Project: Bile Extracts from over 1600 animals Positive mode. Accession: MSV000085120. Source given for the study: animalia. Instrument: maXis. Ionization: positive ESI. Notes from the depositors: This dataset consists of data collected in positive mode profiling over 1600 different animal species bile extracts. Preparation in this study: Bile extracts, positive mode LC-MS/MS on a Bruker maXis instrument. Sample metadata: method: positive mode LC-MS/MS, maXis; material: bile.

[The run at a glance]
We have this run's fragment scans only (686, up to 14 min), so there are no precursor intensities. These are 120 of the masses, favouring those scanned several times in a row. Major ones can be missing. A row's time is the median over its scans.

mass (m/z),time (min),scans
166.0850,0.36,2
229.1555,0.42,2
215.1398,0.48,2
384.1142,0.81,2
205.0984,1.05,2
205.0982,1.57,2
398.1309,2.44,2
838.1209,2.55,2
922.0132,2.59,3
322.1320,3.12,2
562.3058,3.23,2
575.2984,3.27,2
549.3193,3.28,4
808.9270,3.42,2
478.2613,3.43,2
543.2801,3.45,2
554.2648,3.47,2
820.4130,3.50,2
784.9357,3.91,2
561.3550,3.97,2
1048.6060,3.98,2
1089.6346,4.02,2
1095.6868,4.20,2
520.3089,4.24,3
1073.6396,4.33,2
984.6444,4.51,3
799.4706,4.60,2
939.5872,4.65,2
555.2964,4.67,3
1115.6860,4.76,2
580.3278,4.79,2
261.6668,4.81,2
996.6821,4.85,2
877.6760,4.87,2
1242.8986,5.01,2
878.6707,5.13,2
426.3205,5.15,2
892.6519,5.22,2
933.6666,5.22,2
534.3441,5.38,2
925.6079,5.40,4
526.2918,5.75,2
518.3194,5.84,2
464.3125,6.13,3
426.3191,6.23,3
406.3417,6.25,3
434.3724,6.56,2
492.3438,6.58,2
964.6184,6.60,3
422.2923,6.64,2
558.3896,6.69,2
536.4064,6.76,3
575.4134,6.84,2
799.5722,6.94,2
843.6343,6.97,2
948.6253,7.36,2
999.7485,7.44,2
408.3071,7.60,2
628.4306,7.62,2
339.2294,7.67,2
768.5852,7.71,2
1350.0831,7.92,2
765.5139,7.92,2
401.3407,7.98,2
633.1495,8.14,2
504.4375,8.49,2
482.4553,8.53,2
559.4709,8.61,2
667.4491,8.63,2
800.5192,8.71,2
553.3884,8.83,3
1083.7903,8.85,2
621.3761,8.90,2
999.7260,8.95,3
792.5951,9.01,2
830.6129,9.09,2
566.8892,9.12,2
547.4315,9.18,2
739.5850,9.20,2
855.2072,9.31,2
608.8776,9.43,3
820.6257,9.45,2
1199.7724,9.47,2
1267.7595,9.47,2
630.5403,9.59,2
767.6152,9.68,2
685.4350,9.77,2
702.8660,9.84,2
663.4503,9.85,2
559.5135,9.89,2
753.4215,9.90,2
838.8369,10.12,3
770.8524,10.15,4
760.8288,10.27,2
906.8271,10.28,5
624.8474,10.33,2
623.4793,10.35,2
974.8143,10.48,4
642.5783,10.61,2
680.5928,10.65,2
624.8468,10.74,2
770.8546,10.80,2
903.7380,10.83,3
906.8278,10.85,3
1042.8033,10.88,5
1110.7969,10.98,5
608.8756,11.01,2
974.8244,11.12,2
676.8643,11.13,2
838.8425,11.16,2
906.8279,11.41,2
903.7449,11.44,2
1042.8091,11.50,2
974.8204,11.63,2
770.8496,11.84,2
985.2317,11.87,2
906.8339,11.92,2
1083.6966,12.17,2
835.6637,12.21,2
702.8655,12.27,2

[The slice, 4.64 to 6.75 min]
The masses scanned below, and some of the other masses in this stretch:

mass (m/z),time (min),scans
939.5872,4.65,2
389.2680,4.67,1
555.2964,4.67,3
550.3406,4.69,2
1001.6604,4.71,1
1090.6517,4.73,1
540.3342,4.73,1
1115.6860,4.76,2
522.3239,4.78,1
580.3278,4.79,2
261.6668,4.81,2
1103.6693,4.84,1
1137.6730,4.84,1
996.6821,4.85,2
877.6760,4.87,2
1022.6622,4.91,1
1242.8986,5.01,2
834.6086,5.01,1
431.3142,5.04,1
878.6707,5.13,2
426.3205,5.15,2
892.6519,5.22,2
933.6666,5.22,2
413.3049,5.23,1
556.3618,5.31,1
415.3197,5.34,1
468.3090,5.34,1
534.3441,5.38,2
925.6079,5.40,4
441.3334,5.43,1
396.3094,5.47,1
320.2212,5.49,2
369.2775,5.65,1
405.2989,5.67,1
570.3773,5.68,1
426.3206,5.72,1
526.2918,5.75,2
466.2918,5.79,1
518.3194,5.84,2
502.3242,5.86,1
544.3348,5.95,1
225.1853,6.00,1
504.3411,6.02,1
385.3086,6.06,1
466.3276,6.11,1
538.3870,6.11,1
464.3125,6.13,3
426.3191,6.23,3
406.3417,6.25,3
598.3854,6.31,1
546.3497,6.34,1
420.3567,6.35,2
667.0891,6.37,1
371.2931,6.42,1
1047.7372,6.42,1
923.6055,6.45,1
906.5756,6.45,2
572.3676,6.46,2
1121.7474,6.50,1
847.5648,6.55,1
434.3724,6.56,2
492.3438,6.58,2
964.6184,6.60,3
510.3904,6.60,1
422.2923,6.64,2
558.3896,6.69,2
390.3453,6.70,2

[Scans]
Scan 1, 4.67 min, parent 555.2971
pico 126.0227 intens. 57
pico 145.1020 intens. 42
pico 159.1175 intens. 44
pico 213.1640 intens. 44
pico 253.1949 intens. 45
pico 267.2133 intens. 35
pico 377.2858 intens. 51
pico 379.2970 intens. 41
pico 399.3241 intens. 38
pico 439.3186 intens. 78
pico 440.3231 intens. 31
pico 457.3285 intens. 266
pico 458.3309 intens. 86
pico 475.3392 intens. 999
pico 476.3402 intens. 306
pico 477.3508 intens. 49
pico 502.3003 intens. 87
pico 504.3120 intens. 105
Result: The ion is C27H48NaO8S+. Likely class: Steroids and steroid derivatives.
Peak formulas, by exact mass:
475.3392 C27H48NaO5+ (loss of SO3)
457.3285 C27H46NaO4+ (loss of H2O4S)
159.1175 C12H15+
145.1020 C11H13+

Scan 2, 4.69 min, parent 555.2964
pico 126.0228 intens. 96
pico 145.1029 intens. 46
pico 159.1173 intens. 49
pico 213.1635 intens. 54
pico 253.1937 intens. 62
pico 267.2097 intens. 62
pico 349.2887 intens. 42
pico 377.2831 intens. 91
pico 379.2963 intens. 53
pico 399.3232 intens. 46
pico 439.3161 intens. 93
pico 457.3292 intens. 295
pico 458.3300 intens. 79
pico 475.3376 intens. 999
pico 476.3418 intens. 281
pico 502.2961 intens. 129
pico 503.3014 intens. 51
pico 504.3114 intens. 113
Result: The ion is C27H48NaO8S+. Likely class: Steroids and steroid derivatives.
Peak formulas, by exact mass:
475.3376 C27H48NaO5+ (loss of SO3)
457.3292 C27H46NaO4+ (loss of H2O4S)
399.3232 C25H44NaO2+
159.1173 C12H15+
145.1029 C11H13+

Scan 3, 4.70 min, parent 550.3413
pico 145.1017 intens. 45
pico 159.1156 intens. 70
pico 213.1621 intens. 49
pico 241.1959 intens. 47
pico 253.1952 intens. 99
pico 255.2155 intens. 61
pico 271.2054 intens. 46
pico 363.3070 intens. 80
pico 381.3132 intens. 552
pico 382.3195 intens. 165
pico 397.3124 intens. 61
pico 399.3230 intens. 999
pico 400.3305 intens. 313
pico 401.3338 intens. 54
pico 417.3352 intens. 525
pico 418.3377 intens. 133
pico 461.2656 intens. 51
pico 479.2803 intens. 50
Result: The ion is C27H52NO8S+.

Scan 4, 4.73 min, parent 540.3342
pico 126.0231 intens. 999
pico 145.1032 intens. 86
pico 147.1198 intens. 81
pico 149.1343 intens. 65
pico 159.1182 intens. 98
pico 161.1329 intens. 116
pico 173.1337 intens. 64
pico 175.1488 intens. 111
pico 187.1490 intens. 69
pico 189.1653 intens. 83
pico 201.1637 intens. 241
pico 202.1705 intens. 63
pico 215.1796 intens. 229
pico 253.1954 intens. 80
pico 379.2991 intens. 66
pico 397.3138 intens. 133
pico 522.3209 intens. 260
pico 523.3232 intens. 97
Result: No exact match. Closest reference: Taurodeoxycholic acid, CC(CCC(=O)NCCS(=O)(=O)O)C1CCC2C3CCC4CC(O)CCC4(C)C3CC(O)C12C ([M+H-H2O]+ 482.2935), shifted by +58.0419 (+C3H6O). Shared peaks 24, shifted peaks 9. That gives C29H50NO6S+. The formula is firmer than the structure.
Peak formulas, by exact mass:
379.2991 C27H39O+
215.1796 C16H23+
201.1637 C15H21+
189.1653 C14H21+
187.1490 C14H19+
175.1488 C13H19+
173.1337 C13H17+
161.1329 C12H17+
159.1182 C12H15+
149.1343 C11H17+
147.1198 C8H19S+
145.1032 C11H13+
126.0231 C2H8NO3S+

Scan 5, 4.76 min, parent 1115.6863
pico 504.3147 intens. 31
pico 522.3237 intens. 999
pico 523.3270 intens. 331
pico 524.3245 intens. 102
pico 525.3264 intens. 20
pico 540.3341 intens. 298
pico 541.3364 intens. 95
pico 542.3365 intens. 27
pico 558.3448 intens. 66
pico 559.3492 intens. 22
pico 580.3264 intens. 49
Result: The ion is C58H103N2O14S2+. This ion alone may not settle the call. Much of the strong signal is not assigned to this ion.

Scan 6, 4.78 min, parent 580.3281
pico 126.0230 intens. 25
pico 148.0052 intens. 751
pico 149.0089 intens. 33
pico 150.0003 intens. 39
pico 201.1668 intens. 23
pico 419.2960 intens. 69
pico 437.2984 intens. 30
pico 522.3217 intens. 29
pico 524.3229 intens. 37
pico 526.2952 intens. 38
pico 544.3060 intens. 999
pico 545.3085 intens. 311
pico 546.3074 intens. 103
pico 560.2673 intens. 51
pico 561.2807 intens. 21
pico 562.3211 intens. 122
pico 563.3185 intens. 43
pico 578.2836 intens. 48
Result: Likely formula C29H51NO7S ([M+Na]+, ion C29H51NNaO7S+). Likely class: Steroids and steroid derivatives.
Peak formulas, by exact mass:
562.3211 C29H49NNaO6S+ (loss of H2O)
148.0052 C2H7NNaO3S+

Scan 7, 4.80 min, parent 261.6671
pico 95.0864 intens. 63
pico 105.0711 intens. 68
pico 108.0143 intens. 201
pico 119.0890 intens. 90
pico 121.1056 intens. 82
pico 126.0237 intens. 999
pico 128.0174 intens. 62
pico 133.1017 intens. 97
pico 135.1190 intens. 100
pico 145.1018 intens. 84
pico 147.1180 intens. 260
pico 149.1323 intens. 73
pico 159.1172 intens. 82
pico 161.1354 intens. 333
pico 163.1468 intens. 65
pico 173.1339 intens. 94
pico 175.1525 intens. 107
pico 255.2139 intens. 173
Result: No formula scored well. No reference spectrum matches.

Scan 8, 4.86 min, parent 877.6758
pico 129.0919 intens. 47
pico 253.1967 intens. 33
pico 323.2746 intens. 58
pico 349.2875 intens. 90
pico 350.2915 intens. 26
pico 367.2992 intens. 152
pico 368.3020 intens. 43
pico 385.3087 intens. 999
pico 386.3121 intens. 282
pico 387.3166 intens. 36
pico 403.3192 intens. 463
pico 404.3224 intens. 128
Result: The ion is C52H93O10+. Likely class: Steroids and steroid derivatives.
Peak formulas, by exact mass:
403.3192 C26H43O3+
385.3087 C26H41O2+
367.2992 C26H39O+
349.2875 C26H37+
323.2746 C24H35+
129.0919 C7H13O2+
Ranked candidates for C26H46O5 [2M+H]+:
CC(O)C(O)CCC(C)C1CCC2C3C(O)CC4CC(O)CCC4(C)C3CC(O)C12C 0.21
CC(CCC(O)CCO)C1CCC2C3C(O)CC4CC(O)CCC4(C)C3CC(O)C12C 0.11
none of these 0.68

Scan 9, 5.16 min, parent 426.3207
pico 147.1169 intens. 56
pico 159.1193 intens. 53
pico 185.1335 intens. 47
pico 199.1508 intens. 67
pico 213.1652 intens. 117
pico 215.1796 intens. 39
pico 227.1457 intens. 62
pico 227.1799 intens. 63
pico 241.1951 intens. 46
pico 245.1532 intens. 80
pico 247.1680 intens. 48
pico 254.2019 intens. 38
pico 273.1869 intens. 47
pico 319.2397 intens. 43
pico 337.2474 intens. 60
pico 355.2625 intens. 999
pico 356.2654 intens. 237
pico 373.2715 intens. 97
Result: cholic acid, CC(CCC(=O)O)C1CCC2C3C(O)CC4CC(O)CCC4(C)C3CC(O)C12C or a close isomer (C24H40O5, [M+NH4]+). Likely class: Steroids and steroid derivatives.
Peak formulas, by exact mass:
355.2625 C24H35O2+
227.1799 C17H23+
227.1457 C16H19O+
213.1652 C16H21+
199.1508 C15H19+
185.1335 C14H17+
147.1169 C11H15+
Ranked candidates for C24H40O5 [M+NH4]+:
cholic acid, CC(CCC(=O)O)C1CCC2C3C(O)CC4CC(O)CCC4(C)C3CC(O)C12C 0.45
Muricholic acid, CC(CCC(=O)O)C1CCC2C3C(O)C(O)C4CC(O)CCC4(C)C3CCC12C 0.10
CC(CCC(=O)O)C1C(O)CC2C3C(O)CC4CCCCC4(C)C3CC(O)C21C 0.07
CC(CCC(=O)O)C1CC(O)C2C3CCC4CC(O)CCC4(C)C3C(O)CC12C 0.05
1,3,12-Trihydroxycholan-24-oic acid, CC(CCC(=O)O)C1CCC2C3CCC4CC(O)CC(O)C4(C)C3CC(O)C12C 0.04
none of these 0.29

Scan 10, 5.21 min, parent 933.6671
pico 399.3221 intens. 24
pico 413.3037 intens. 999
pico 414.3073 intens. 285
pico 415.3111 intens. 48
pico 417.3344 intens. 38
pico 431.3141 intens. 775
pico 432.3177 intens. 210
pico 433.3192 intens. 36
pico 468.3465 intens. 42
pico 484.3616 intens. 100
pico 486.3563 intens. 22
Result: The ion is C54H93O12+. Likely class: Steroids and steroid derivatives.
Peak formulas, by exact mass:
431.3141 C27H43O4+
413.3037 C27H41O3+

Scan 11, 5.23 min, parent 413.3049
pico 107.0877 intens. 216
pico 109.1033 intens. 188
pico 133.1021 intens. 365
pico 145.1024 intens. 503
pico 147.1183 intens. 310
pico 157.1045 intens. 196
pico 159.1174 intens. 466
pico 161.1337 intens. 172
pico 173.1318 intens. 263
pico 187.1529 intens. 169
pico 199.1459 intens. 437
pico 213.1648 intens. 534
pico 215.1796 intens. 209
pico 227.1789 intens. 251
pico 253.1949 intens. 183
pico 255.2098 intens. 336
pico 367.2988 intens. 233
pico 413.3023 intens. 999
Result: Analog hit: a known compound | CC(C=CC(=O)O)C1CCC2C3CCC4CC(O)CCC4(C)C3CC(O)C12C | [M+H-2H2O]+ | delta +58.0419 | +C3H6O. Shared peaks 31, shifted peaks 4. That gives C27H41O3+. The formula is firmer than the structure.
Peak formulas, by exact mass:
413.3023 C27H41O3+ (precursor)
367.2988 C26H39O+ (loss of CH2O2)
255.2098 C19H27+
253.1949 C19H25+
227.1789 C17H23+
215.1796 C16H23+
213.1648 C16H21+
173.1318 C13H17+
161.1337 C12H17+
159.1174 C12H15+
147.1183 C11H15+
145.1024 C11H13+
133.1021 C10H13+

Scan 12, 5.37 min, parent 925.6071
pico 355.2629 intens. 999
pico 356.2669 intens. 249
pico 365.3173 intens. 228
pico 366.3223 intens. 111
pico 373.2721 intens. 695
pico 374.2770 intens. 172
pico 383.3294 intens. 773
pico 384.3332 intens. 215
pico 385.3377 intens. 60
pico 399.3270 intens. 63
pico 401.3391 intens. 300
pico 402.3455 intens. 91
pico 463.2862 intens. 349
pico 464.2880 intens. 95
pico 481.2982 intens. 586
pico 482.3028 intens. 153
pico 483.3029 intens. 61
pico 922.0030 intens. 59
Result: A weak lead: LPC O-14:1, C22H46NO6P, [2M+Na]+. This ion alone may not settle the call.

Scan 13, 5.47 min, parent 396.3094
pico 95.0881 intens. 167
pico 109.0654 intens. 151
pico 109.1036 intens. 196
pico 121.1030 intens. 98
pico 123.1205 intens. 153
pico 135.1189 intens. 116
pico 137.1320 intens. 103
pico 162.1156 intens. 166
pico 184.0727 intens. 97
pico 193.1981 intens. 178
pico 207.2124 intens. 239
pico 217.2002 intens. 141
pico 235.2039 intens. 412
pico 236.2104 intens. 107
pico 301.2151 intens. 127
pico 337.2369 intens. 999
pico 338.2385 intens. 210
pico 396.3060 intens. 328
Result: The ion is C23H42NO4+. Likely class: Fatty Acyls.
Peak formulas, by exact mass:
337.2369 C20H33O4+ (loss of C3H9N)
301.2151 C20H29O2+
207.2124 C15H27+
137.1320 C10H17+
135.1189 C10H15+
121.1030 C9H13+
109.0654 C7H9O+

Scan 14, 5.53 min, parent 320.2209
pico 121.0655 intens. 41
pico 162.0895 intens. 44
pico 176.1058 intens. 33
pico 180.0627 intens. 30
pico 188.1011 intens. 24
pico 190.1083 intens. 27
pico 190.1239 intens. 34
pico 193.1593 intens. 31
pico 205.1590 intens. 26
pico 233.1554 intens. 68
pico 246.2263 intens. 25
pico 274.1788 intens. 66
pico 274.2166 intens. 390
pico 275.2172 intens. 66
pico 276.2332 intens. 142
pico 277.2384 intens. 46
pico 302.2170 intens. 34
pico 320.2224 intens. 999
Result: The ion is C19H30NO3+.
Peak formulas, by exact mass:
320.2224 C19H30NO3+ (precursor)
276.2332 C18H30NO+ (loss of CO2)
274.2166 C18H28NO+ (loss of CH2O2)
274.1788 C17H24NO2+ (loss of C2H6O)
233.1554 C15H21O2+ (loss of C4H9NO)
205.1590 C14H21O+
193.1593 C13H21O+
190.1239 C12H16NO+
121.0655 C8H9O+

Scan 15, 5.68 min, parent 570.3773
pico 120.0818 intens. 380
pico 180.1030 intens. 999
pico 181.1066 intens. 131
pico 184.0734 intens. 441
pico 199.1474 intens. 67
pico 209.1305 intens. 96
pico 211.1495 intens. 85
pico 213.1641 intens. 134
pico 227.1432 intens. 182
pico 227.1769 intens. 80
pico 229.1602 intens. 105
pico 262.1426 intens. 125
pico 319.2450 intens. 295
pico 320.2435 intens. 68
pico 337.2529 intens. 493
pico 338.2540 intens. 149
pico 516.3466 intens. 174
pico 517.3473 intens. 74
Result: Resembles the [M+H]+ spectrum of Phe-CA (CC(CCC(=O)NC(Cc1ccccc1)C(=O)O)C1CCC2C3C(O)CC4CC(O)CCC4(C)C3CC(O)C12C, m/z 556.3633); the precursor differs by +CH2. (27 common, 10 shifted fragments) Ion C34H52NO6+, neutral C34H51NO6. Likely change: one more CH2 (methylated form or homolog). The formula is firmer than the structure.
Peak formulas, by exact mass:
337.2529 C24H33O+
320.2435 C16H34NO5+
319.2450 C24H31+
229.1602 C16H21O+
227.1432 C16H19O+
213.1641 C16H21+
211.1495 C16H19+
199.1474 C15H19+
180.1030 C10H14NO2+
120.0818 C8H10N+

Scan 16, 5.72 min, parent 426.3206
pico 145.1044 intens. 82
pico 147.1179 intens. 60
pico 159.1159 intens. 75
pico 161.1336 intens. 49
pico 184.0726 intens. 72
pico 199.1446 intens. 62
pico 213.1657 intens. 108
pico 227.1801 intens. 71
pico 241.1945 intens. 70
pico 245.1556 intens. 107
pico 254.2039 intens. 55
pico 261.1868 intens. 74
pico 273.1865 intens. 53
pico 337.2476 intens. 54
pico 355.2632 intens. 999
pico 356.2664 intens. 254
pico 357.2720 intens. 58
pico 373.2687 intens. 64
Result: The ion is C24H44NO5+. This ion alone may not settle the call.
Peak formulas, by exact mass:
355.2632 C24H35O2+
227.1801 C17H23+
213.1657 C16H21+
161.1336 C12H17+
147.1179 C11H15+

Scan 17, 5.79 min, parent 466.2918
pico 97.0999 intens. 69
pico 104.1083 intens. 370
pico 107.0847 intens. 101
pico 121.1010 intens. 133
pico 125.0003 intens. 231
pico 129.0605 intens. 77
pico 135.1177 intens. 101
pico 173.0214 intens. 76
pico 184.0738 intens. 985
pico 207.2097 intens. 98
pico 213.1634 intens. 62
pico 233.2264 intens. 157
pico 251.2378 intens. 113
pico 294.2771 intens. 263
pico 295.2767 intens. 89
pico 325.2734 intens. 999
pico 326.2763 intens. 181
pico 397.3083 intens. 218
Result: The ion is C22H45NO7P+. Likely class: Glycerophospholipids.
Peak formulas, by exact mass:
325.2734 C20H37O3+
251.2378 C17H31O+
233.2264 C17H29+
213.1634 C16H21+
207.2097 C15H27+
184.0738 C5H15NO4P+
173.0214 C3H10O6P+
135.1177 C10H15+
125.0003 C2H6O4P+
121.1010 C9H13+
107.0847 C8H11+
104.1083 C5H14NO+

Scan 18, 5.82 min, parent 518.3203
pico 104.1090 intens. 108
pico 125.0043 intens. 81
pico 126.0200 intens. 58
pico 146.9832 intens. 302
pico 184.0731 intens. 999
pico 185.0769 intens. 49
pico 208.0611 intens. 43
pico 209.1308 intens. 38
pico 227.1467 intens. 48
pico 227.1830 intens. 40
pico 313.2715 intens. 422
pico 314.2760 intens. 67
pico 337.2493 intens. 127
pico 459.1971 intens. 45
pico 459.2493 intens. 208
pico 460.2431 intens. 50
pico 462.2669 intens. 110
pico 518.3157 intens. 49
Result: The ion is C24H50NNaO7P+. Likely class: Glycerophospholipids.
Peak formulas, by exact mass:
460.2431 C20H40NNaO7P+ (loss of C4H10)
459.2493 C21H41NaO7P+ (loss of C3H9N)
146.9832 C2H5NaO4P+
126.0200 C5H4NO3+
104.1090 C5H14NO+

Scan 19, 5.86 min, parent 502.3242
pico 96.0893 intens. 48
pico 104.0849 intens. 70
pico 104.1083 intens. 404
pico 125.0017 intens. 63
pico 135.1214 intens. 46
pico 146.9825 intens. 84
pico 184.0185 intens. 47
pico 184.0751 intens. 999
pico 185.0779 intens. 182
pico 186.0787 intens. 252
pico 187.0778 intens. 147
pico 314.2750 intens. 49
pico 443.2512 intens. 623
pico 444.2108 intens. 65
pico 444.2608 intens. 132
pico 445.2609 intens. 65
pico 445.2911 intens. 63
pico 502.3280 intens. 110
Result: The ion is C24H50NNaO6P+. Likely class: Glycerophospholipids.
Peak formulas, by exact mass:
502.3280 C24H50NNaO6P+ (precursor)
443.2512 C21H41NaO6P+ (loss of C3H9N)
187.0778 C12H11O2+
146.9825 C2H5NaO4P+
104.1083 C5H14NO+

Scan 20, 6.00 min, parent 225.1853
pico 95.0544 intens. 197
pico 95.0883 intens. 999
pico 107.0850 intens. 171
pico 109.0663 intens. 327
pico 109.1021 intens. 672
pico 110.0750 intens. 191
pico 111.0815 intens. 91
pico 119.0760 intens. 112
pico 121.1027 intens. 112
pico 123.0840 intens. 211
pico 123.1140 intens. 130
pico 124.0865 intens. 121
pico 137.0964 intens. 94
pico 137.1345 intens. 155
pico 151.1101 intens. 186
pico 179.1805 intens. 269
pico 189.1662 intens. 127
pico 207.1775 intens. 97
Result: Best ion formula, uncertain: C14H25O2+. This scan alone may not settle the call. Much of the strong signal is not assigned to this ion.

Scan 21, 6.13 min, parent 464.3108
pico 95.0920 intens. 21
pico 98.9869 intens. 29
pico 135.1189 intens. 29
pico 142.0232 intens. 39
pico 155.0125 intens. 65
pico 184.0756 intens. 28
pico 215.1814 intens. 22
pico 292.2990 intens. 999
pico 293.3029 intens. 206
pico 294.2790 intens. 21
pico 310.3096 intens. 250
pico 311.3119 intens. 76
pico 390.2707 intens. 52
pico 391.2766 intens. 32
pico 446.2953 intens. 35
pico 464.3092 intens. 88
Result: C23H46NO6P, [M+H]+: LPE O-18:2 or an isomer (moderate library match). The chain is known only by its carbons and double bonds. Belongs to ether lysophosphatidylethanolamine.
Peak formulas, by exact mass:
310.3096 C20H40NO+
292.2990 C20H38N+

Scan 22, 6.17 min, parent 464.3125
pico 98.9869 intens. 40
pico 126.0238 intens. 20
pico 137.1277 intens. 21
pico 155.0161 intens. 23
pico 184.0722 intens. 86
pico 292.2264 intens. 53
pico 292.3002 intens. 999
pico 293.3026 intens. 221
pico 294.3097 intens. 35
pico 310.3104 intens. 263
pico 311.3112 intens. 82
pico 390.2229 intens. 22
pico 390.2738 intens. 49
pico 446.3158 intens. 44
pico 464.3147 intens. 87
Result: Likely formula C23H46NO6P ([M+H]+, ion C23H47NO6P+). Likely class: Glycerophospholipids.
Peak formulas, by exact mass:
464.3147 C23H47NO6P+ (precursor)
310.3104 C20H40NO+
292.3002 C20H38N+
Ranked candidates for C23H46NO6P [M+H]+:
CCCCCC=CCC=CCCCCCCCCNCCOP(=O)(O)OCC(O)CO (in silico) 0.14
none of these 0.86

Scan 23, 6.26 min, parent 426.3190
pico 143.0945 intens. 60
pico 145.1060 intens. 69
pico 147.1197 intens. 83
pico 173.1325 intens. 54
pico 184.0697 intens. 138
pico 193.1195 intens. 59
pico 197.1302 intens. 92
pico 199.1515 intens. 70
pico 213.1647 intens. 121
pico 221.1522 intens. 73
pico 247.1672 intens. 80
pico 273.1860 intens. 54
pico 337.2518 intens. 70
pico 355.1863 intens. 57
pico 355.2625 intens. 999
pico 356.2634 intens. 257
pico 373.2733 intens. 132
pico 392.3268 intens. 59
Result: Tentatively cholic acid, CC(CCC(=O)O)C1CCC2C3C(O)CC4CC(O)CCC4(C)C3CC(O)C12C or a related isomer (C24H40O5, [M+NH4]+). Likely class: Steroids and steroid derivatives.
Peak formulas, by exact mass:
373.2733 C24H37O3+ (loss of 2 H2O + NH3)
355.2625 C24H35O2+
337.2518 C24H33O+
213.1647 C16H21+
173.1325 C13H17+
Ranked candidates for C24H40O5 [M+NH4]+:
cholic acid, CC(CCC(=O)O)C1CCC2C3C(O)CC4CC(O)CCC4(C)C3CC(O)C12C 0.11
1beta,3alpha,7alpha-Trihydroxy-5beta-cholan-24-oic Acid, CC(CCC(=O)O)C1CCC2C3C(O)CC4CC(O)CC(O)C4(C)C3CCC12C 0.04
none of these 0.85

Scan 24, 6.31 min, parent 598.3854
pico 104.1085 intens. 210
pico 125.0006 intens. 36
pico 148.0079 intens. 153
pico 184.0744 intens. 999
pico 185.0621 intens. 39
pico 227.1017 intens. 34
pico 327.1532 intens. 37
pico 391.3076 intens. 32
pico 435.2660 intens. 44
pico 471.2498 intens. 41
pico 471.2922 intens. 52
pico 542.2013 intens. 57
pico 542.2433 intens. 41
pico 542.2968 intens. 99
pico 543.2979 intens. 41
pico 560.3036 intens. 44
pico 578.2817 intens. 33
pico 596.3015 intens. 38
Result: [M+H]+ of LPC 24:5, C32H56NO7P (rule-based lipid annotation).
Peak formulas, by exact mass:
471.2922 C25H44O6P+
471.2498 C24H40O7P+
435.2660 C25H40O4P+
184.0744 C5H15NO4P+
104.1085 C5H14NO+

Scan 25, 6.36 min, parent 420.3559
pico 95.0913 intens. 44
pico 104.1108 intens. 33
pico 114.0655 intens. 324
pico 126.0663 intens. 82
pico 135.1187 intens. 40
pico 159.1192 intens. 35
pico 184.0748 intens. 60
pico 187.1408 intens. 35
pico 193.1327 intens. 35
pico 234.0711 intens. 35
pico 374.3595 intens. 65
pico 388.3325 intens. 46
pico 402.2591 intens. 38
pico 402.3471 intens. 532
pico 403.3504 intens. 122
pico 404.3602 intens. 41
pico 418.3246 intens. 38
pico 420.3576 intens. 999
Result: Mass differences fit H2O to 402.3471. Candidate ion formulas, none certain: C25H46N3O2+ 0.57. Top candidate: [M+H]+ of C25H45N3O2. Assuming C25H46N3O2+: fragments: 402.3471 C25H44N3O+, 388.3325 C24H42N3O+, 193.1327 C11H17N2O+, 184.0748 C12H10NO+, 135.1187 C10H15+, 126.0663 C5H8N3O+, 114.0655 C4H8N3O+. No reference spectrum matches.

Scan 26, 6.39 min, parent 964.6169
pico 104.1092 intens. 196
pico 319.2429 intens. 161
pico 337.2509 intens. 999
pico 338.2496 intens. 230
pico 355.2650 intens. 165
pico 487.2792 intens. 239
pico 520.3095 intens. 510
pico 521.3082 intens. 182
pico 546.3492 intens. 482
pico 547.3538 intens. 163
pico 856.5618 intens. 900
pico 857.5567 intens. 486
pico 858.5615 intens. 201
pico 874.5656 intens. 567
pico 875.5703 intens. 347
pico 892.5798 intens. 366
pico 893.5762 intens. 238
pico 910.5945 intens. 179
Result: Mass differences fit 3 H2O to 910.5945. No formula scored well. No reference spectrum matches.

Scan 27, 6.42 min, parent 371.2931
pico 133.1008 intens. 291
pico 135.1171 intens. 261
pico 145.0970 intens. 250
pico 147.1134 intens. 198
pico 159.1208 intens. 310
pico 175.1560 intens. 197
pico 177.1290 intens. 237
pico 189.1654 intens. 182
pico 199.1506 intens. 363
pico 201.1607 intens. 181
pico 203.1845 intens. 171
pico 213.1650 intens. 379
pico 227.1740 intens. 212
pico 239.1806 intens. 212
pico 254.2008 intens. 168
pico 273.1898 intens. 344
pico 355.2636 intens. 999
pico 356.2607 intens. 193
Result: The ion is C25H39O2+.
Peak formulas, by exact mass:
355.2636 C24H35O2+ (loss of CH4)
239.1806 C18H23+
213.1650 C16H21+
199.1506 C15H19+
189.1654 C14H21+
177.1290 C12H17O+
135.1171 C10H15+
133.1008 C10H13+

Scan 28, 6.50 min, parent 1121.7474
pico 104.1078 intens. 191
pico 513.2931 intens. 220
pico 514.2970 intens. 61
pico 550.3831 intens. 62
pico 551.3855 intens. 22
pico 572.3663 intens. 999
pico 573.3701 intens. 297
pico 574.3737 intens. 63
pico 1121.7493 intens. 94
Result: The ion is C56H112N2NaO14P2+. This ion alone may not settle the call. Much of the strong signal is not assigned to this ion.

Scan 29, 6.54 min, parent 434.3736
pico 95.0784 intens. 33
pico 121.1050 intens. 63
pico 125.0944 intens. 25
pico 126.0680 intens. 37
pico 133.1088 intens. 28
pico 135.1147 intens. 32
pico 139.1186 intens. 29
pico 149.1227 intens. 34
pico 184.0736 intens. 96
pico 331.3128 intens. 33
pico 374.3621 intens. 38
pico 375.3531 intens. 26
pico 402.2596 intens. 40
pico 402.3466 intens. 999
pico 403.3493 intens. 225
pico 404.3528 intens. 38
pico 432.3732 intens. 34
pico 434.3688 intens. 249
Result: Candidate ion formulas, none certain: C26H48N3O2+ 0.30. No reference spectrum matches.

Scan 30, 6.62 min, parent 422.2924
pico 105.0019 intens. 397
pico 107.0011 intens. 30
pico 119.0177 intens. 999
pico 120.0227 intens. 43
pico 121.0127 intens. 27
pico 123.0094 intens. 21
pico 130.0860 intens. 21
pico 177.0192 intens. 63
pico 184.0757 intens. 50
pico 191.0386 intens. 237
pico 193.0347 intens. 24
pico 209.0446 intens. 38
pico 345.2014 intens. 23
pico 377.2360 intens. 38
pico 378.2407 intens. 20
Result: Candidate ion formulas, none certain: C21H44NO5S+ 0.46. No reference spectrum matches.

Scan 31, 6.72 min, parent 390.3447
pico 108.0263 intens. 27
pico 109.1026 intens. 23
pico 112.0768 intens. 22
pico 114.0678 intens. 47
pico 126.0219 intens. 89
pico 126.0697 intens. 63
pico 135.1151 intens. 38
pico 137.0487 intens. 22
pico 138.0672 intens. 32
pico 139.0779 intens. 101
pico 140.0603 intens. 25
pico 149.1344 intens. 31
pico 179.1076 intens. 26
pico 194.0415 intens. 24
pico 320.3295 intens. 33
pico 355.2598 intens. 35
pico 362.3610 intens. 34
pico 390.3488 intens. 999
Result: By mass alone: 149.1344 C11H17+, 109.1026 C8H13+. No formula scored well. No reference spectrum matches.

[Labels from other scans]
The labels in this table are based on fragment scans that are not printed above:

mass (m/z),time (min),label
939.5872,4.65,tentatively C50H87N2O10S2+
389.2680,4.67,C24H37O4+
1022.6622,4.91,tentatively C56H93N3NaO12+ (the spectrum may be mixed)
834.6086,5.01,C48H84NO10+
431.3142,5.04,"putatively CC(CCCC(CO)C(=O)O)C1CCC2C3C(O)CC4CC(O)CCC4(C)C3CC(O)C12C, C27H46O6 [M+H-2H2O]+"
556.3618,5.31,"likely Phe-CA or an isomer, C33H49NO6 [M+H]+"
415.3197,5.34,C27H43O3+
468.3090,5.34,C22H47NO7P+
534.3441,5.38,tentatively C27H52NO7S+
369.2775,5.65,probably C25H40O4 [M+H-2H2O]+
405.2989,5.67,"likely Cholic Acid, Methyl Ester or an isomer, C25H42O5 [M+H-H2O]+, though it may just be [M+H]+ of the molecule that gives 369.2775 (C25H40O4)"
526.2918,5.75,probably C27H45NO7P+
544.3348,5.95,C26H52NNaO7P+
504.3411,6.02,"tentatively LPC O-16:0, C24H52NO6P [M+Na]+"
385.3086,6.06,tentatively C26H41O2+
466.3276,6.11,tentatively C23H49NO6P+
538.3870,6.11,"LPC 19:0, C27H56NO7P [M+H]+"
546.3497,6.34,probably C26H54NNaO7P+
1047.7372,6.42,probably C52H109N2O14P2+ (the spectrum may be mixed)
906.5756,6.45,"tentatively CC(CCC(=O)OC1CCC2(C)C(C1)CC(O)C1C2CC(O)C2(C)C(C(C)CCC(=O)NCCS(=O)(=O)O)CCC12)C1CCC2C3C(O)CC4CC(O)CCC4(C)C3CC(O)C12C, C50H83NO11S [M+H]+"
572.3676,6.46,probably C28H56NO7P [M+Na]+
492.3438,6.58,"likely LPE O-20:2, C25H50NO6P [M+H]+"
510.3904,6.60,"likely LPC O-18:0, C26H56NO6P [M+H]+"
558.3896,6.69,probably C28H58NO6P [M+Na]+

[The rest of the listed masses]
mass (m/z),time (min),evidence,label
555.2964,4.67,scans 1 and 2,C27H48NaO8S+
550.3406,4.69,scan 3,probably C27H52NO8S+
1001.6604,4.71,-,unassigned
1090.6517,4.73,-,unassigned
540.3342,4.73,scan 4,C29H50NO6S+
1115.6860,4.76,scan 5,probably C58H103N2O14S2+ (the spectrum may be mixed)
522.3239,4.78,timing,probably [M+H-2H2O]+ of the molecule that gives 580.3278 (C29H51NO7S)
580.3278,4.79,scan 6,probably C29H51NO7S [M+Na]+
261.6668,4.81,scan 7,unassigned
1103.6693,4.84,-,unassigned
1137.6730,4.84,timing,probably [2M+Na]+ of the molecule that gives 580.3278 (C29H51NO7S)
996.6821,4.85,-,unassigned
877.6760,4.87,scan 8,C52H93O10+
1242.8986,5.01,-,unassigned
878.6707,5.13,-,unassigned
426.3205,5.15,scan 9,"cholic acid or an isomer, C24H40O5 [M+NH4]+"
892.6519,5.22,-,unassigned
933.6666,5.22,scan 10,C54H93O12+
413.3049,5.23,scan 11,C27H41O3+
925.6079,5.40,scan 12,"tentatively LPC O-14:1, C22H46NO6P [2M+Na]+"
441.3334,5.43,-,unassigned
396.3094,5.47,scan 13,C23H42NO4+
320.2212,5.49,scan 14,C19H30NO3+
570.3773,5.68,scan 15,probably C34H51NO6 [M+H]+
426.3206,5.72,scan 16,probably C24H44NO5+
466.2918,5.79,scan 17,C22H45NO7P+
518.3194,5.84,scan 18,C24H50NNaO7P+
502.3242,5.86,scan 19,C24H50NNaO6P+
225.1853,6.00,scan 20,tentatively C14H25O2+ (the spectrum may be mixed)
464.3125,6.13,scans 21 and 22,"tentatively LPE O-18:2 or an isomer, C23H46NO6P [M+H]+"
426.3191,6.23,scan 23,"tentatively cholic acid or an isomer, C24H40O5 [M+NH4]+"
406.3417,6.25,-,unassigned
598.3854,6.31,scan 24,"LPC 24:5, C32H56NO7P [M+H]+"
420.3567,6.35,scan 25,unassigned
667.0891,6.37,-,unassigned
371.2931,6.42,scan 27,C25H39O2+
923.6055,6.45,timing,probably [M+NH4]+ of the molecule that gives 906.5756 (C50H83NO11S)
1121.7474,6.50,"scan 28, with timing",probably [2M+Na]+ of the molecule that gives 572.3676 (C28H56NO7P)
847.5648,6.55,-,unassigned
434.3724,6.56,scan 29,unassigned
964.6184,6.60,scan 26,unassigned
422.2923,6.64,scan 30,unassigned
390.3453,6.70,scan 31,unassigned

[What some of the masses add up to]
- At 4.79 min, 3 masses probably come from one molecule, C29H51NO7S: 580.3278 [M+Na]+, 522.3239 [M+H-2H2O]+ and 1137.6730 [2M+Na]+.
- At 6.45 min, 2 masses probably come from one molecule, tentatively CC(CCC(=O)OC1CCC2(C)C(C1)CC(O)C1C2CC(O)C2(C)C(C(C)CCC(=O)NCCS(=O)(=O)O)CCC12)C1CCC2C3C(O)CC4CC(O)CCC4(C)C3CC(O)C12C (C50H83NO11S): 906.5756 [M+H]+ and 923.6055 [M+NH4]+.
- At 6.46 min, 2 masses probably come from one molecule, C28H56NO7P: 572.3676 [M+Na]+ and 1121.7474 [2M+Na]+.